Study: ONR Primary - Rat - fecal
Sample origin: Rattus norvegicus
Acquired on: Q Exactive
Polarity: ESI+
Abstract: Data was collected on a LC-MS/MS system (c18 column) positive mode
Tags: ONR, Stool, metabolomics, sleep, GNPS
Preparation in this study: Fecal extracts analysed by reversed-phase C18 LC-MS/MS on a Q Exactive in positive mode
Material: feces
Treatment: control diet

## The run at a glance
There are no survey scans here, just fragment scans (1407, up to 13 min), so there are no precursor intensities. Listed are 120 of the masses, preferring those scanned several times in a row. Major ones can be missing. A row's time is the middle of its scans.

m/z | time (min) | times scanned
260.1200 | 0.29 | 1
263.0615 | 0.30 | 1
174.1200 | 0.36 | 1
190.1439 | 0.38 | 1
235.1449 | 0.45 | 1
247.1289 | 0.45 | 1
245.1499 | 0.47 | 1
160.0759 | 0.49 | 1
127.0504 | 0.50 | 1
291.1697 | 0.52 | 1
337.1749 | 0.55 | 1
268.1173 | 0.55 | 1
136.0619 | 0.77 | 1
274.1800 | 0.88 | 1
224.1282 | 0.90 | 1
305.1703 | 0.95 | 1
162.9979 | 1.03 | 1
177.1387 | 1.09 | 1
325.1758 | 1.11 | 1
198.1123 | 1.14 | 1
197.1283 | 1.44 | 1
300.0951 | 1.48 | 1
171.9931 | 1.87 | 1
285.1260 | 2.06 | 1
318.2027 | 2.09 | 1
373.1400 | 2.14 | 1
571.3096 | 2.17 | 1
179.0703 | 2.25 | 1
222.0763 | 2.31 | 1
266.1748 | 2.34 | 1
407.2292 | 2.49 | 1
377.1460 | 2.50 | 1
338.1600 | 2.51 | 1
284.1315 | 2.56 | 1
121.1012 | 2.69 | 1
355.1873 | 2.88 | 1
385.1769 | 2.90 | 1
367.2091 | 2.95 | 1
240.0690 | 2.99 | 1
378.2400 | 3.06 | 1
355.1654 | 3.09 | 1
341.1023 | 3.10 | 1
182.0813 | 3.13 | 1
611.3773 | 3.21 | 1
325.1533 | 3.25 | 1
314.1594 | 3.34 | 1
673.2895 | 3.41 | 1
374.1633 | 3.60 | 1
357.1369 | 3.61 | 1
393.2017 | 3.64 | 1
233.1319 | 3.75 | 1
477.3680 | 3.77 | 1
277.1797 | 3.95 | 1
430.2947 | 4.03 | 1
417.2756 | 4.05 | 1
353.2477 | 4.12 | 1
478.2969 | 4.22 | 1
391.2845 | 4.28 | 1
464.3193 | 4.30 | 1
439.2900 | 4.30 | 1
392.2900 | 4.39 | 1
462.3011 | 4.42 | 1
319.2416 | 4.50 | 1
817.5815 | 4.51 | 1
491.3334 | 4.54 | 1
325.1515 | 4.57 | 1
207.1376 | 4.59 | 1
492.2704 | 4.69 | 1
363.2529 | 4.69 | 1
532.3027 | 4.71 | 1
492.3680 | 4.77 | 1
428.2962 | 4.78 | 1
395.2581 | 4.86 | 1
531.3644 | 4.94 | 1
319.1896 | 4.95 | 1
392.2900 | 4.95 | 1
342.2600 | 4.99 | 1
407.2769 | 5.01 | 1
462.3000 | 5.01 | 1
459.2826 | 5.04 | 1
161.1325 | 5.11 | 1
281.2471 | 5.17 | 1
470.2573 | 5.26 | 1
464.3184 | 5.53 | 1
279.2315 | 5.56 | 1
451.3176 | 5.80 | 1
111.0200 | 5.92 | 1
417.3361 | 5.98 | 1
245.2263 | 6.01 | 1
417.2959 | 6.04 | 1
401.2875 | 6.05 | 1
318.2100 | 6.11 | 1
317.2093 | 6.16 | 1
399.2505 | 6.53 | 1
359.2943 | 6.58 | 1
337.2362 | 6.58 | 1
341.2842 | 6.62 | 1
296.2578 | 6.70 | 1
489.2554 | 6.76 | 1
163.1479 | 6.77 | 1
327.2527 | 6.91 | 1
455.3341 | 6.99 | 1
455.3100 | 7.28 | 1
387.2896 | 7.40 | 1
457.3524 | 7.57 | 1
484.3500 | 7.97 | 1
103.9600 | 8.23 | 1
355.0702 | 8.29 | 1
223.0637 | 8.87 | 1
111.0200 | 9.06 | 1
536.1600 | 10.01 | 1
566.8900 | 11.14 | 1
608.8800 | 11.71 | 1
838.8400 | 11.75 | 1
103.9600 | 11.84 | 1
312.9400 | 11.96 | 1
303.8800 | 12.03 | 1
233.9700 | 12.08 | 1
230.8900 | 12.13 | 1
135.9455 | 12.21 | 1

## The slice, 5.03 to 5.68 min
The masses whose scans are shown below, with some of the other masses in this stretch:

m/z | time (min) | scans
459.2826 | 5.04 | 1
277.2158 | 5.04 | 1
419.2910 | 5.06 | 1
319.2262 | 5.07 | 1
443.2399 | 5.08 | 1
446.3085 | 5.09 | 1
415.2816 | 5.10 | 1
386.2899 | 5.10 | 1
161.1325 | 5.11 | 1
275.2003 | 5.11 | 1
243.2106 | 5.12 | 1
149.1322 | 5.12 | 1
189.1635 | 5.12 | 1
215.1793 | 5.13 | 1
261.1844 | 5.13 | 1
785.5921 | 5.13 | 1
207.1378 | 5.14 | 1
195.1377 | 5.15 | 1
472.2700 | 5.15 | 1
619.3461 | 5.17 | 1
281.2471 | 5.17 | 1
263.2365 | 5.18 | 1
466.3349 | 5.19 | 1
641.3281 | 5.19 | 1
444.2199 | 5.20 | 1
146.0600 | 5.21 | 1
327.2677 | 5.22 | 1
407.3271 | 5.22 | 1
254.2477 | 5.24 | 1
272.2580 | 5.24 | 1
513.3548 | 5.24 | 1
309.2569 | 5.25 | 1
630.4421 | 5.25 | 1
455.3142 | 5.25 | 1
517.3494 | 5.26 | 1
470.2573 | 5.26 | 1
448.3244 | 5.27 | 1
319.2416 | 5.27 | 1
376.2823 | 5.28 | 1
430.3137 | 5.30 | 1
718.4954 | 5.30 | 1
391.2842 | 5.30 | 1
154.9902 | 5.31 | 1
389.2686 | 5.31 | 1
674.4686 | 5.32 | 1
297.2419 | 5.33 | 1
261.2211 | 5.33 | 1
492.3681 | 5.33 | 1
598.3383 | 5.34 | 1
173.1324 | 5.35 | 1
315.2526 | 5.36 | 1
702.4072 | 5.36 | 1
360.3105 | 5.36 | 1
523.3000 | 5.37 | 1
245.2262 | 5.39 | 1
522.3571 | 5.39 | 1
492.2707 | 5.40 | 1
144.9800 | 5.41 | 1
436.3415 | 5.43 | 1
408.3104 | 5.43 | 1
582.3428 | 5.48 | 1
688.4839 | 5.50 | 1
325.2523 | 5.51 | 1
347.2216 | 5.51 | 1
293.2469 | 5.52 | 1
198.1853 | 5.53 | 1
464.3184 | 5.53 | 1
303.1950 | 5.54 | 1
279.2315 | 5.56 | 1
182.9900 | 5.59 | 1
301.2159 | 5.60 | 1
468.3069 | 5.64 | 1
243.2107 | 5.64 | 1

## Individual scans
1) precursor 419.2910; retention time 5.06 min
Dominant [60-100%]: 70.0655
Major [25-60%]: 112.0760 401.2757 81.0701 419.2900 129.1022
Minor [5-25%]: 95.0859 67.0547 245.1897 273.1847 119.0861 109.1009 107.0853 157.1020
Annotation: Small ions: 157.1020 C12H13+, 119.0861 C9H11+, 112.0760 C6H10NO+, 109.1009 C8H13+, 107.0853 C8H11+, 95.0859 C7H11+, 81.0701 C6H9+, 70.0655 C4H8N+, 67.0547 C5H7+. Formula: undetermined. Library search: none.

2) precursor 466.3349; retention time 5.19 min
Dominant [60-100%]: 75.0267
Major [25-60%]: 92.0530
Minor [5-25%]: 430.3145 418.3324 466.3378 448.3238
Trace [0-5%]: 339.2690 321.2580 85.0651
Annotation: Tentatively CSCCNC(=O)CCC(C)C1CCC2C3CCC4CC(O)CCC4(C)C3CC(O)C12C or a related isomer (C27H47NO3S, [M+H]+).
Structure candidates for C27H47NO3S [M+H]+, most likely first: CSCCNC(=O)CCC(C)C1CCC2C3CCC4CC(O)CCC4(C)C3CC(O)C12C 25%; CSCCNC(=O)CCC(C)C1CCC2C3C(O)CC4CC(O)CCC4(C)C3CCC12C 19%; none of these 56%
Peak assignments: 75.0267 C3H7S+; 85.0651 C5H9O+; 92.0530 C3H10NS+; 321.2580 C24H33+; 339.2690 C24H35O+; 418.3324 C26H44NO3+ (CH4S lost); 430.3145 C27H44NOS+ (2 H2O lost); 448.3238 C27H46NO2S+ (H2O lost); 466.3378 C27H48NO3S+ precursor

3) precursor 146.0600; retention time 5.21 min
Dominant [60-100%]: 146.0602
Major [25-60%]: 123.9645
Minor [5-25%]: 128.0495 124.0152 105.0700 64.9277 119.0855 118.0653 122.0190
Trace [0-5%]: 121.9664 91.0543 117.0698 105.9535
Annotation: Ion formula C9H8NO+; adduct and structure open.

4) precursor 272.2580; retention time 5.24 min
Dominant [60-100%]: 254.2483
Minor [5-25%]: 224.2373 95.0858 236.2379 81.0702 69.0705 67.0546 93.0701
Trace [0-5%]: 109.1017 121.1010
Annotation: C16H34NO2+; most likely C16H33NO2 as [M+H]+. No structure assigned.
Peak assignments: 67.0546 C5H7+; 69.0705 C5H9+; 81.0702 C6H9+; 93.0701 C7H9+; 95.0858 C7H11+; 109.1017 C8H13+; 121.1010 C9H13+; 224.2373 C15H30N+ (CH4O2 lost); 236.2379 C16H30N+ (2 H2O lost); 254.2483 C16H32NO+ (H2O lost)

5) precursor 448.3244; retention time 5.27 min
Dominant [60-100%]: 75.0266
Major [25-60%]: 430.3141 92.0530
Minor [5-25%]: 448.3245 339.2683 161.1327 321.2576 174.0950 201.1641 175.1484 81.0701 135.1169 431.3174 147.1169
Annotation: Comes out with scan 2, and together they fit one molecule, C27H47NO3S, as [M+H]+ there and [M+H-H2O]+ here. The ion is then C27H46NO2S+.
Peak assignments: 75.0266 C3H7S+; 81.0701 C6H9+; 92.0530 C3H10NS+; 135.1169 C10H15+; 147.1169 C11H15+; 161.1327 C12H17+; 174.0950 C8H16NOS+; 175.1484 C13H19+; 201.1641 C15H21+; 321.2576 C24H33+; 339.2683 C24H35O+; 430.3141 C27H44NOS+ (H2O lost); 448.3245 C27H46NO2S+ precursor

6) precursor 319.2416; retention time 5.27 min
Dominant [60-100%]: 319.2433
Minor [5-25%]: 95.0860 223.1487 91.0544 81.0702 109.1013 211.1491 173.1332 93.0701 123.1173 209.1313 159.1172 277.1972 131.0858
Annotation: Ion formula probably C24H31+. This scan alone may not settle the call.
Peak assignments: 81.0702 C6H9+; 91.0544 C7H7+; 93.0701 C7H9+; 95.0860 C7H11+; 109.1013 C8H13+; 123.1173 C9H15+; 131.0858 C10H11+; 159.1172 C12H15+; 173.1332 C13H17+; 211.1491 C16H19+; 223.1487 C17H19+ (C7H12 lost); 277.1972 C21H25+ (C3H6 lost); 319.2433 C24H31+ precursor

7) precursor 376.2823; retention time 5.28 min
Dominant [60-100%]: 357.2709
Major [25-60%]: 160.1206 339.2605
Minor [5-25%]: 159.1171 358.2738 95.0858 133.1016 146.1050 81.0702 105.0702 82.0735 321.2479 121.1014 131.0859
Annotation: Ion formula probably C23H38NO3+. Some main peaks are unassigned, so the spectrum may be mixed.

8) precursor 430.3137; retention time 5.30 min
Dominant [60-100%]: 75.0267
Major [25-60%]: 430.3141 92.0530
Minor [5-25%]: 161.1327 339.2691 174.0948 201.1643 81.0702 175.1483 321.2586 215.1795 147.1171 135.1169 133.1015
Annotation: Ion formula probably C27H44NOS+.
Peak assignments: 75.0267 C3H7S+; 81.0702 C6H9+; 92.0530 C3H10NS+; 133.1015 C10H13+; 135.1169 C10H15+; 147.1171 C11H15+; 161.1327 C12H17+; 174.0948 C8H16NOS+; 175.1483 C13H19+; 201.1643 C15H21+; 215.1795 C16H23+; 321.2586 C24H33+; 339.2691 C24H35O+ (C3H9NS lost); 430.3141 C27H44NOS+ precursor

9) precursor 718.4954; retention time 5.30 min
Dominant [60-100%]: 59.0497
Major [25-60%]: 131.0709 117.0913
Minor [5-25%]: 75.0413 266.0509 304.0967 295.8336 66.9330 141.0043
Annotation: Small ions: 131.0709 C6H11O3+, 117.0913 C6H13O2+, 59.0497 C3H7O+. Formula: undetermined. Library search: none.

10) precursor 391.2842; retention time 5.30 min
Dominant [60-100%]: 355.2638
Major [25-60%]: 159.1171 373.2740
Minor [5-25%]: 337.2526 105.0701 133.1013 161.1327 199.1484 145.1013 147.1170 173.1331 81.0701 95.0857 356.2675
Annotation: C24H39O4+; most likely C24H38O4 as [M+H]+. No structure assigned.
Structure candidates for C24H38O4 [M+H]+, most likely first: CC(CCC(=O)O)C1CCC2C3CC(=O)C4CC(O)CCC4(C)C3CCC12C 9%; 3beta,7beta-Dihydroxychol-5-en-24-oic Acid, CC(CCC(=O)O)C1CCC2C3C(O)C=C4CC(O)CCC4(C)C3CCC12C 5%; none of these 86%
Peak assignments: 81.0701 C6H9+; 95.0857 C7H11+; 105.0701 C8H9+; 133.1013 C10H13+; 145.1013 C11H13+; 147.1170 C11H15+; 159.1171 C12H15+; 161.1327 C12H17+; 173.1331 C13H17+; 199.1484 C15H19+; 337.2526 C24H33O+ (3 H2O lost); 355.2638 C24H35O2+ (2 H2O lost); 373.2740 C24H37O3+ (H2O lost)

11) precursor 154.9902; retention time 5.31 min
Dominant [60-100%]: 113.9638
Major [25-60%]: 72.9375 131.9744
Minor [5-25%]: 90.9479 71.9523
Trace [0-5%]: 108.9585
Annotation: Likely inorganic or metal-containing ion.

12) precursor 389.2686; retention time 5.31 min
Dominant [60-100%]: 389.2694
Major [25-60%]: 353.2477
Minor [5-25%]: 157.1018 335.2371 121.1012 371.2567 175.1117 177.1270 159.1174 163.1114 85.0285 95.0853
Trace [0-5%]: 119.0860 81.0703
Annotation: Ion formula C24H37O4+; adduct and structure open.
Peak assignments: 81.0703 C6H9+; 85.0285 C4H5O2+; 95.0853 C7H11+; 119.0860 C9H11+; 121.1012 C9H13+; 157.1018 C12H13+; 159.1174 C12H15+; 163.1114 C11H15O+; 175.1117 C12H15O+; 177.1270 C12H17O+; 335.2371 C24H31O+ (3 H2O lost); 353.2477 C24H33O2+ (2 H2O lost); 371.2567 C24H35O3+ (H2O lost); 389.2694 C24H37O4+ precursor

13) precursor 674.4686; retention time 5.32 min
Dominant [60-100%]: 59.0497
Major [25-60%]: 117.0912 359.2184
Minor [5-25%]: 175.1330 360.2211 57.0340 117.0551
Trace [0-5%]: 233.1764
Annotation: Small ions: 117.0551 C5H9O3+, 59.0497 C3H7O+, 57.0340 C3H5O+. Formula: undetermined. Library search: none.

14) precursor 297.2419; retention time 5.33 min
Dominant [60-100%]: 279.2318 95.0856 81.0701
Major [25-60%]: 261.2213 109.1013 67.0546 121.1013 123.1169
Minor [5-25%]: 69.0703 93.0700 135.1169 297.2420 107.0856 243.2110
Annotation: A weak lead: FA 18:1;O2, C18H34O4, [M+H-H2O]+.
Peak assignments: 67.0546 C5H7+; 69.0703 C5H9+; 81.0701 C6H9+; 93.0700 C7H9+; 95.0856 C7H11+; 107.0856 C8H11+; 109.1013 C8H13+; 121.1013 C9H13+; 123.1169 C9H15+; 135.1169 C10H15+; 243.2110 C18H27+ (3 H2O lost); 261.2213 C18H29O+ (2 H2O lost); 279.2318 C18H31O2+ (H2O lost); 297.2420 C18H33O3+ precursor

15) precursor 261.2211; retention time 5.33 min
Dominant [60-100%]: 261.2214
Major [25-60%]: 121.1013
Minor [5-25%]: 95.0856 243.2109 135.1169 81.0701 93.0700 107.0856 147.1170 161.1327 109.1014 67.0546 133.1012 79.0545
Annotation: Ion formula C18H29O+; adduct and structure open.
Peak assignments: 67.0546 C5H7+; 79.0545 C6H7+; 81.0701 C6H9+; 93.0700 C7H9+; 95.0856 C7H11+; 107.0856 C8H11+; 109.1014 C8H13+; 121.1013 C9H13+; 133.1012 C10H13+; 135.1169 C10H15+; 147.1170 C11H15+; 161.1327 C12H17+; 243.2109 C18H27+ (H2O lost); 261.2214 C18H29O+ precursor

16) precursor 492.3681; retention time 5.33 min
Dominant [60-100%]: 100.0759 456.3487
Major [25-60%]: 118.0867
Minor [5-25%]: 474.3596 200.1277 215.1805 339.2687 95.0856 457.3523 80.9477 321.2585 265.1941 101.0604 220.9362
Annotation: [M+H]+ of C29H49NO5; probably Val-DCA, CC(C)C(NC(=O)CCC(C)C1CCC2C3CCC4CC(O)CCC4(C)C3CC(O)C12C)C(=O)O or a near isomer. Class: Steroids and steroid derivatives.
Peak assignments: 95.0856 C7H11+; 100.0759 C5H10NO+; 101.0604 C5H9O2+; 118.0867 C5H12NO2+; 200.1277 C10H18NO3+; 215.1805 C16H23+; 265.1941 C20H25+; 456.3487 C29H46NO3+ (2 H2O lost); 474.3596 C29H48NO4+ (H2O lost)

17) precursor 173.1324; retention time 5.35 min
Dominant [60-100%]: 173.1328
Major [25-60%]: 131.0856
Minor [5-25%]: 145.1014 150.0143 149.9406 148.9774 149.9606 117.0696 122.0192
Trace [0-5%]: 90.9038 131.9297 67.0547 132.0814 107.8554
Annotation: Ion formula C13H17+; adduct and structure open.
Structure candidates, most likely first: 1,4,4-trimethyl-2,3-dihydronaphthalen-1-ol, CC1(C)CCC(C)(O)c2ccccc21 as [M+H-H2O]+ 17%; 1,1,6-Trimethyl-1,2-dihydronaphthalene, Cc1ccc2c(c1)C=CCC2(C)C as [M+H]+ 6%; 2-(5,6,7,8-tetrahydronaphthalen-2-yl)propan-2-ol, CC(C)(O)c1ccc2c(c1)CCCC2 as [M+H-H2O]+ 5%; none of these 72%
Peak assignments: 67.0547 C5H7+; 117.0696 C9H9+ (C4H8 lost); 131.0856 C10H11+ (C3H6 lost); 145.1014 C11H13+ (C2H4 lost); 173.1328 C13H17+ precursor

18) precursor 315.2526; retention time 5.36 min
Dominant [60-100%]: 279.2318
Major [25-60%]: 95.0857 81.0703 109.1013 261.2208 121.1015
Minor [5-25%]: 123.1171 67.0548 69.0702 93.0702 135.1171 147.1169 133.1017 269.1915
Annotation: Appears at about the same time as scan 14, and the two masses fit one molecule, C18H34O4, as [M+H-H2O]+ there and [M+H]+ here. The ion is then C18H35O4+.
Structure candidates for C18H34O4 [M+H]+, most likely first: 18-hydroxy-(9,10)-epoxy-octadecanoate, O=C(O)CCCCCCCC1OC1CCCCCCCCO 10%; none of these 90%
Peak assignments: 67.0548 C5H7+; 69.0702 C5H9+; 81.0703 C6H9+; 93.0702 C7H9+; 95.0857 C7H11+; 109.1013 C8H13+; 121.1015 C9H13+; 123.1171 C9H15+; 133.1017 C10H13+; 135.1171 C10H15+; 147.1169 C11H15+; 261.2208 C18H29O+ (3 H2O lost); 279.2318 C18H31O2+ (2 H2O lost)

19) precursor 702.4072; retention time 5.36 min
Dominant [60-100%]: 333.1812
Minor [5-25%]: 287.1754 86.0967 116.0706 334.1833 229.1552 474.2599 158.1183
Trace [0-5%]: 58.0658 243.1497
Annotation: C36H56N5O9+; most likely C36H55N5O9 as [M+H]+. No structure assigned. Class: Carboxylic acids and derivatives.
Peak assignments: 58.0658 C3H8N+; 86.0967 C5H12N+; 116.0706 C5H10NO2+; 158.1183 C8H16NO2+; 229.1552 C11H21N2O3+; 243.1497 C15H19N2O+; 287.1754 C17H23N2O2+; 333.1812 C18H25N2O4+; 474.2599 C25H36N3O6+

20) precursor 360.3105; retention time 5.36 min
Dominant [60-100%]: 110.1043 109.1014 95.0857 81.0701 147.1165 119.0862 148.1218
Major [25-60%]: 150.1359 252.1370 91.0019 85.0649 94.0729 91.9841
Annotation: Ion formula probably C20H42NO4+. This scan alone may not settle the call.
Peak assignments: 81.0701 C6H9+; 85.0649 C5H9O+; 91.0019 C2H3O4+; 95.0857 C7H11+; 109.1014 C8H13+; 119.0862 C9H11+; 147.1165 C11H15+

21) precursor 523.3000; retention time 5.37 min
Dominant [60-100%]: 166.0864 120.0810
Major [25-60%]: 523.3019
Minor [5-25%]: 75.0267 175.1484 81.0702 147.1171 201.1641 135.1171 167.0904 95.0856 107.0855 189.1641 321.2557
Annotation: Ion formula probably C27H43N2O8+. Class: Carboxylic acids and derivatives.
Peak assignments: 81.0702 C6H9+; 95.0856 C7H11+; 107.0855 C8H11+; 120.0810 C8H10N+; 135.1171 C10H15+; 147.1171 C11H15+; 166.0864 C9H12NO2+; 175.1484 C13H19+; 189.1641 C14H21+; 201.1641 C15H21+; 321.2557 C19H33N2O2+; 523.3019 C27H43N2O8+ precursor

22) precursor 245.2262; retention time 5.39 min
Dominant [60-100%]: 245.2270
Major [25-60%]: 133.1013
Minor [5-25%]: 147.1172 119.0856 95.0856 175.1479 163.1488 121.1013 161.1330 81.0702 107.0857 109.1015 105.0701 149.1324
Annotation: Ion formula C18H29+; adduct and structure open.
Peak assignments: 81.0702 C6H9+; 95.0856 C7H11+; 105.0701 C8H9+; 107.0857 C8H11+; 109.1015 C8H13+; 119.0856 C9H11+; 121.1013 C9H13+; 133.1013 C10H13+; 147.1172 C11H15+ (C7H14 lost); 149.1324 C11H17+ (C7H12 lost); 161.1330 C12H17+ (C6H12 lost); 163.1488 C12H19+ (C6H10 lost); 175.1479 C13H19+ (C5H10 lost); 245.2270 C18H29+ precursor

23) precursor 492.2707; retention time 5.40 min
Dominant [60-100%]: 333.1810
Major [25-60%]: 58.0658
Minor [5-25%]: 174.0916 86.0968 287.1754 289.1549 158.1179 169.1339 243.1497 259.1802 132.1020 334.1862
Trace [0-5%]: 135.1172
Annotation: Ion formula probably C25H38N3O7+.
Peak assignments: 58.0658 C3H8N+; 86.0968 C5H12N+; 132.1020 C6H14NO2+; 135.1172 C10H15+; 158.1179 C8H16NO2+; 169.1339 C9H17N2O+; 174.0916 C11H12NO+; 243.1497 C15H19N2O+; 259.1802 C16H23N2O+; 287.1754 C17H23N2O2+; 289.1549 C16H21N2O3+; 333.1810 C18H25N2O4+

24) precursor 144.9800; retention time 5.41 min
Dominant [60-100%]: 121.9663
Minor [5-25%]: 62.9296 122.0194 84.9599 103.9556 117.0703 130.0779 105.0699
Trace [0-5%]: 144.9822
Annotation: Likely inorganic or metal-containing ion.

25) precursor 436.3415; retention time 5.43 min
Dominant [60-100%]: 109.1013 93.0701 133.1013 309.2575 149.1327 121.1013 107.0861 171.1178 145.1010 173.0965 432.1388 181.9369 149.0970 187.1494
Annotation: C26H46NO4+; most likely C26H42O4 as [M+NH4]+. No structure assigned.
Structure candidates for C26H42O4 [M+NH4]+, most likely first: Maxacalcitol, C=C1C(=CC=C2CCCC3(C)C2CCC3C(C)OCCC(C)(C)O)CC(O)CC1O 44%; CC(=O)OC1CCC2(C)C(CCC3C2CCC2(C)C(C(C)CCC(=O)O)CCC32)C1 3%; CCOC(=O)CCC(C)C1CCC2C3CCC4CC(O)CCC4(C)C3CC(=O)C12C (in silico) 3%; none of these 50%
Peak assignments: 93.0701 C7H9+; 107.0861 C8H11+; 109.1013 C8H13+; 121.1013 C9H13+; 133.1013 C10H13+; 145.1010 C11H13+; 149.0970 C10H13O+; 149.1327 C11H17+; 171.1178 C13H15+; 173.0965 C12H13O+; 187.1494 C14H19+; 309.2575 C23H33+

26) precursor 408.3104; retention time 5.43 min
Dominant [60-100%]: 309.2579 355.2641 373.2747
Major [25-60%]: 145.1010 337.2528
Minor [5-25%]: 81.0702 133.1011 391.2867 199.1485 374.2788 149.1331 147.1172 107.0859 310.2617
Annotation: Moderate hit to 12-Ketolithocholic acid, CC(CCC(=O)O)C1CCC2C3CCC4CC(O)CCC4(C)C3CC(=O)C12C; C24H38O4 as [M+NH4]+. The formula is firmer than the structure.
Peak assignments: 107.0859 C8H11+; 309.2579 C23H33+; 337.2528 C24H33O+; 355.2641 C24H35O2+ (2 H2O + NH3 lost); 373.2747 C24H37O3+ (H2O + NH3 lost); 391.2867 C24H39O4+ (NH3 lost)

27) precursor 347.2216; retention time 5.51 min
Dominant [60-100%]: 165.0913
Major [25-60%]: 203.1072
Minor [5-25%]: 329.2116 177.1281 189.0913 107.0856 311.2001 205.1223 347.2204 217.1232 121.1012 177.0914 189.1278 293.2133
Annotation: C21H31O4+; most likely C21H30O4 as [M+H]+. No structure assigned.
Structure candidates for C21H30O4 [M+H]+, most likely first: Cc1c(C)c2c(c(C)c1O)C=CC(C)(CCCC(C)CCC(=O)O)O2 (in silico) 13%; none of these 87%
Peak assignments: 107.0856 C8H11+; 121.1012 C9H13+; 165.0913 C10H13O2+; 177.0914 C11H13O2+; 177.1281 C12H17O+; 189.0913 C12H13O2+; 189.1278 C13H17O+; 203.1072 C13H15O2+; 205.1223 C13H17O2+; 217.1232 C14H17O2+; 293.2133 C18H29O3+ (C3H2O lost); 311.2001 C21H27O2+ (2 H2O lost); 329.2116 C21H29O3+ (H2O lost); 347.2204 C21H31O4+ precursor

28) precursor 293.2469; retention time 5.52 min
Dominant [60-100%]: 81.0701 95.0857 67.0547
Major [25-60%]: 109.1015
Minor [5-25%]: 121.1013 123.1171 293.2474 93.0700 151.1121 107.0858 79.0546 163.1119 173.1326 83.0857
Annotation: A weak lead: FA 18:3 methyl ester, C19H32O2, [M+H]+.
Peak assignments: 67.0547 C5H7+; 79.0546 C6H7+; 81.0701 C6H9+; 83.0857 C6H11+; 93.0700 C7H9+; 95.0857 C7H11+; 107.0858 C8H11+; 109.1015 C8H13+; 121.1013 C9H13+; 123.1171 C9H15+; 151.1121 C10H15O+; 163.1119 C11H15O+; 293.2474 C19H33O2+ precursor

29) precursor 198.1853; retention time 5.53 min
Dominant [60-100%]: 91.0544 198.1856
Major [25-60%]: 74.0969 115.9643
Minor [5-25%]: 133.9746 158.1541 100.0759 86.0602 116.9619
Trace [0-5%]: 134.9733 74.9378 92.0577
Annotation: Ion formula probably C12H24NO+.
Peak assignments: 74.0969 C4H12N+; 86.0602 C4H8NO+; 91.0544 C7H7+; 100.0759 C5H10NO+ (C7H14 lost); 158.1541 C9H20NO+ (C3H4 lost); 198.1856 C12H24NO+ precursor

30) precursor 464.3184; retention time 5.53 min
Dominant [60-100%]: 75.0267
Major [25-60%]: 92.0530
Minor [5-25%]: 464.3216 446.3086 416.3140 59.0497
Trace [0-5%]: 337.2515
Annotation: Ion formula C27H46NO3S+; adduct and structure open. Class: Steroids and steroid derivatives.
Peak assignments: 59.0497 C3H7O+; 75.0267 C3H7S+; 92.0530 C3H10NS+; 337.2515 C24H33O+; 416.3140 C26H42NO3+ (CH4S lost); 446.3086 C27H44NO2S+ (H2O lost); 464.3216 C27H46NO3S+ precursor

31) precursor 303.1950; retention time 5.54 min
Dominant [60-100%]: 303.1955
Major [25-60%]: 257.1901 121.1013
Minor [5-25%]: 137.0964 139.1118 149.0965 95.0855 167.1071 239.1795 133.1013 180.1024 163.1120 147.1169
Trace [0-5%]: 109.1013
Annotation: Ion formula C19H27O3+; adduct and structure open.
Peak assignments: 95.0855 C7H11+; 109.1013 C8H13+; 121.1013 C9H13+; 133.1013 C10H13+; 137.0964 C9H13O+; 139.1118 C9H15O+; 147.1169 C11H15+; 149.0965 C10H13O+; 163.1120 C11H15O+; 167.1071 C10H15O2+; 239.1795 C18H23+ (CH2O2 + H2O lost); 257.1901 C18H25O+ (CH2O2 lost); 303.1955 C19H27O3+ precursor

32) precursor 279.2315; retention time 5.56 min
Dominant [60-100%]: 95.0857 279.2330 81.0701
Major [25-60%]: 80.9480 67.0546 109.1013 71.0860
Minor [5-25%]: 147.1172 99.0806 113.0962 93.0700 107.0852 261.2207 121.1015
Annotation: A weak lead: FA 18:2;O, C18H32O3, [M+H-H2O]+. This scan alone may not settle the call.
Peak assignments: 67.0546 C5H7+; 71.0860 C5H11+; 81.0701 C6H9+; 93.0700 C7H9+; 95.0857 C7H11+; 99.0806 C6H11O+; 107.0852 C8H11+; 109.1013 C8H13+; 113.0962 C7H13O+; 121.1015 C9H13+; 147.1172 C11H15+; 261.2207 C18H29O+ (H2O lost); 279.2330 C18H31O2+ precursor

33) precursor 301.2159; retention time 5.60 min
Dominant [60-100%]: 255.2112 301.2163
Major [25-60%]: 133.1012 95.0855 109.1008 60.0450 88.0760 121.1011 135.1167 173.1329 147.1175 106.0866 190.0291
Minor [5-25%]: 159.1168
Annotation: Ion formula C20H29O2+; adduct and structure open.
Peak assignments: 95.0855 C7H11+; 109.1008 C8H13+; 121.1011 C9H13+; 133.1012 C10H13+; 135.1167 C10H15+; 147.1175 C11H15+; 159.1168 C12H15+; 173.1329 C13H17+; 255.2112 C19H27+ (CH2O2 lost); 301.2163 C20H29O2+ precursor

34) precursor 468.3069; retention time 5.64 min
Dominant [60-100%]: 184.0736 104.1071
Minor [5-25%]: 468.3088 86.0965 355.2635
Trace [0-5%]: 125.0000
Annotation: Lipid: LPC 14:0 (C22H46NO7P, [M+H]+). Branching and the place of the chain on the backbone are not determined.
Peak assignments: 86.0965 C5H12N+; 104.1071 C5H14NO+; 125.0000 C2H6O4P+; 184.0736 C5H15NO4P+; 468.3088 C22H47NO7P+ precursor

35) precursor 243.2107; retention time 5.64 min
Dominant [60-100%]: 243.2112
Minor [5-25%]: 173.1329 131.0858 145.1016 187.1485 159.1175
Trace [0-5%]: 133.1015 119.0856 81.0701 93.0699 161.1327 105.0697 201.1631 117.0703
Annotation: Ion formula C18H27+; adduct and structure open.
Structure candidates for C18H28O [M+H-H2O]+, most likely first: CCC=CCC=CCC=CC=CC(O)CC=CCC (in silico) 4%; CCC=CCC=CC=CC(O)CC=CCC=CCC (in silico) 3%; CCC=CCC=CCC=CCC=CC=CC(O)CC (in silico) 3%; none of these 90%
Peak assignments: 81.0701 C6H9+; 93.0699 C7H9+; 105.0697 C8H9+; 117.0703 C9H9+; 119.0856 C9H11+; 131.0858 C10H11+; 133.1015 C10H13+; 145.1016 C11H13+ (C7H14 lost); 159.1175 C12H15+ (C6H12 lost); 161.1327 C12H17+ (C6H10 lost); 173.1329 C13H17+ (C5H10 lost); 187.1485 C14H19+ (C4H8 lost); 201.1631 C15H21+ (C3H6 lost); 243.2112 C18H27+ precursor

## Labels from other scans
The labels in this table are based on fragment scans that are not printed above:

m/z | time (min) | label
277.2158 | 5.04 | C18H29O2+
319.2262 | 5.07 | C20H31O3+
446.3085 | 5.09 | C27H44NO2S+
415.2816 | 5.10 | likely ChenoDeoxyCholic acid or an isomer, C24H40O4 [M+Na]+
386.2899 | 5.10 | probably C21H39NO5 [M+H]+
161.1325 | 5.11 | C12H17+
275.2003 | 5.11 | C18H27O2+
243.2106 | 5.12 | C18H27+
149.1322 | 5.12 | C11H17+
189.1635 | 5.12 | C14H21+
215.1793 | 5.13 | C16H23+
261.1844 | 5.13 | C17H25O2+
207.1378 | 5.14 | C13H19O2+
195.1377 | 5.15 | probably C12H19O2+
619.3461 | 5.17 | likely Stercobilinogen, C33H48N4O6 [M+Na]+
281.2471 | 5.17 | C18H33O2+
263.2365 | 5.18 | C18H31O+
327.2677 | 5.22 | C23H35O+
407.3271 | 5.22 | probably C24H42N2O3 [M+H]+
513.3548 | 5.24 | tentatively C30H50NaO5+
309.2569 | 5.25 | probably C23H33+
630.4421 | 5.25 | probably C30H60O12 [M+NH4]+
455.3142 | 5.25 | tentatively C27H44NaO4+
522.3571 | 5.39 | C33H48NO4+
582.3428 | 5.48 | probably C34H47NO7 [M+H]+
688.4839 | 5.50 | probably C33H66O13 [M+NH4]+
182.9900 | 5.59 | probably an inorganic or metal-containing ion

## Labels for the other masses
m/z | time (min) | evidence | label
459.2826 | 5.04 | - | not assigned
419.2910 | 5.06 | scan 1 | not assigned
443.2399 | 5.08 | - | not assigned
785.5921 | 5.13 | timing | probably [2M+H]+ of the molecule that gives 415.2816 (likely ChenoDeoxyCholic acid or an isomer)
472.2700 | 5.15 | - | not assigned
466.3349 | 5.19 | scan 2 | tentatively CSCCNC(=O)CCC(C)C1CCC2C3CCC4CC(O)CCC4(C)C3CC(O)C12C or an isomer, C27H47NO3S [M+H]+
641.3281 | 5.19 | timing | probably [M+2Na-H]+ of the molecule that gives 619.3461 (likely Stercobilinogen)
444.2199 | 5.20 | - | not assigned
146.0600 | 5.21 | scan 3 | probably C9H8NO+
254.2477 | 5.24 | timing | probably [M+H-H2O]+ of the molecule that gives 272.2580 (C16H33NO2)
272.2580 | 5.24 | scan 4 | probably C16H33NO2 [M+H]+
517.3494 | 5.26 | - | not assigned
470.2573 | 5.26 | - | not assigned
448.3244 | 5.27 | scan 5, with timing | probably [M+H-H2O]+ of the molecule that gives 466.3349 (C27H47NO3S)
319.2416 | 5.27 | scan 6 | tentatively C24H31+
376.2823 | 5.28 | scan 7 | tentatively C23H38NO3+ (the spectrum may be mixed)
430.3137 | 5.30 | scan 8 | tentatively C27H44NOS+
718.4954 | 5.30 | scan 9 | not assigned
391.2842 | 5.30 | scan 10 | probably C24H38O4 [M+H]+
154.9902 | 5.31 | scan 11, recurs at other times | probably an inorganic or metal-containing ion (perhaps background, or a peak's tail)
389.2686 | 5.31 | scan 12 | C24H37O4+
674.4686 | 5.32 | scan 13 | not assigned
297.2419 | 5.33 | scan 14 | tentatively FA 18:1;O2, C18H34O4 [M+H-H2O]+
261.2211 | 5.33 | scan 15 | C18H29O+
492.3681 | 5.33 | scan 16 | likely Val-DCA or an isomer, C29H49NO5 [M+H]+
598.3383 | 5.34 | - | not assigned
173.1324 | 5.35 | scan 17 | C13H17+
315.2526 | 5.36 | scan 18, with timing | probably [M+H]+ of the molecule that gives 297.2419 (tentatively FA 18:1;O2)
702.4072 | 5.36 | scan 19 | probably C36H55N5O9 [M+H]+
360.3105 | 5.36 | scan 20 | tentatively C20H42NO4+
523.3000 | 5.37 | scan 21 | tentatively C27H43N2O8+
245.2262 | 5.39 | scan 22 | C18H29+
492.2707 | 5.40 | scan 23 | tentatively C25H38N3O7+
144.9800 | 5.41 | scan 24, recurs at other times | probably an inorganic or metal-containing ion (perhaps background, or a peak's tail)
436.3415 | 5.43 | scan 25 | probably C26H42O4 [M+NH4]+
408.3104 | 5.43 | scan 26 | tentatively 12-Ketolithocholic acid or an isomer, C24H38O4 [M+NH4]+
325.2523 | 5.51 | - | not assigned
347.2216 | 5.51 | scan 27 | probably C21H30O4 [M+H]+
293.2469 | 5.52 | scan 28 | tentatively FA 18:3 methyl ester, C19H32O2 [M+H]+
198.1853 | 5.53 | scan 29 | tentatively C12H24NO+
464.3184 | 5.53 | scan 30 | C27H46NO3S+
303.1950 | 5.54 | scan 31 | C19H27O3+
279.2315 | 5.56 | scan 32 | tentatively FA 18:2;O, C18H32O3 [M+H-H2O]+
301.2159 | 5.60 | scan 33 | C20H29O2+
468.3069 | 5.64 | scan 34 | LPC 14:0, C22H46NO7P [M+H]+
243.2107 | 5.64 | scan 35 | C18H27+

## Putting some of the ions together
- At 5.10 min, 2 masses probably come from one molecule, likely ChenoDeoxyCholic acid or an isomer (C24H40O4): 415.2816 [M+Na]+ and 785.5921 [2M+H]+.
- At 5.17 min, 2 masses probably come from one molecule, likely Stercobilinogen (C33H48N4O6): 619.3461 [M+Na]+ and 641.3281 [M+2Na-H]+.
- At 5.19 min, 2 masses probably come from one molecule, tentatively CSCCNC(=O)CCC(C)C1CCC2C3CCC4CC(O)CCC4(C)C3CC(O)C12C or an isomer (C27H47NO3S): 466.3349 [M+H]+ and 448.3244 [M+H-H2O]+.
- At 5.24 min, 2 masses probably come from one molecule, C16H33NO2: 272.2580 [M+H]+ and 254.2477 [M+H-H2O]+.
- At 5.33 min, 2 masses probably come from one molecule, tentatively FA 18:1;O2 (C18H34O4): 297.2419 [M+H-H2O]+ and 315.2526 [M+H]+.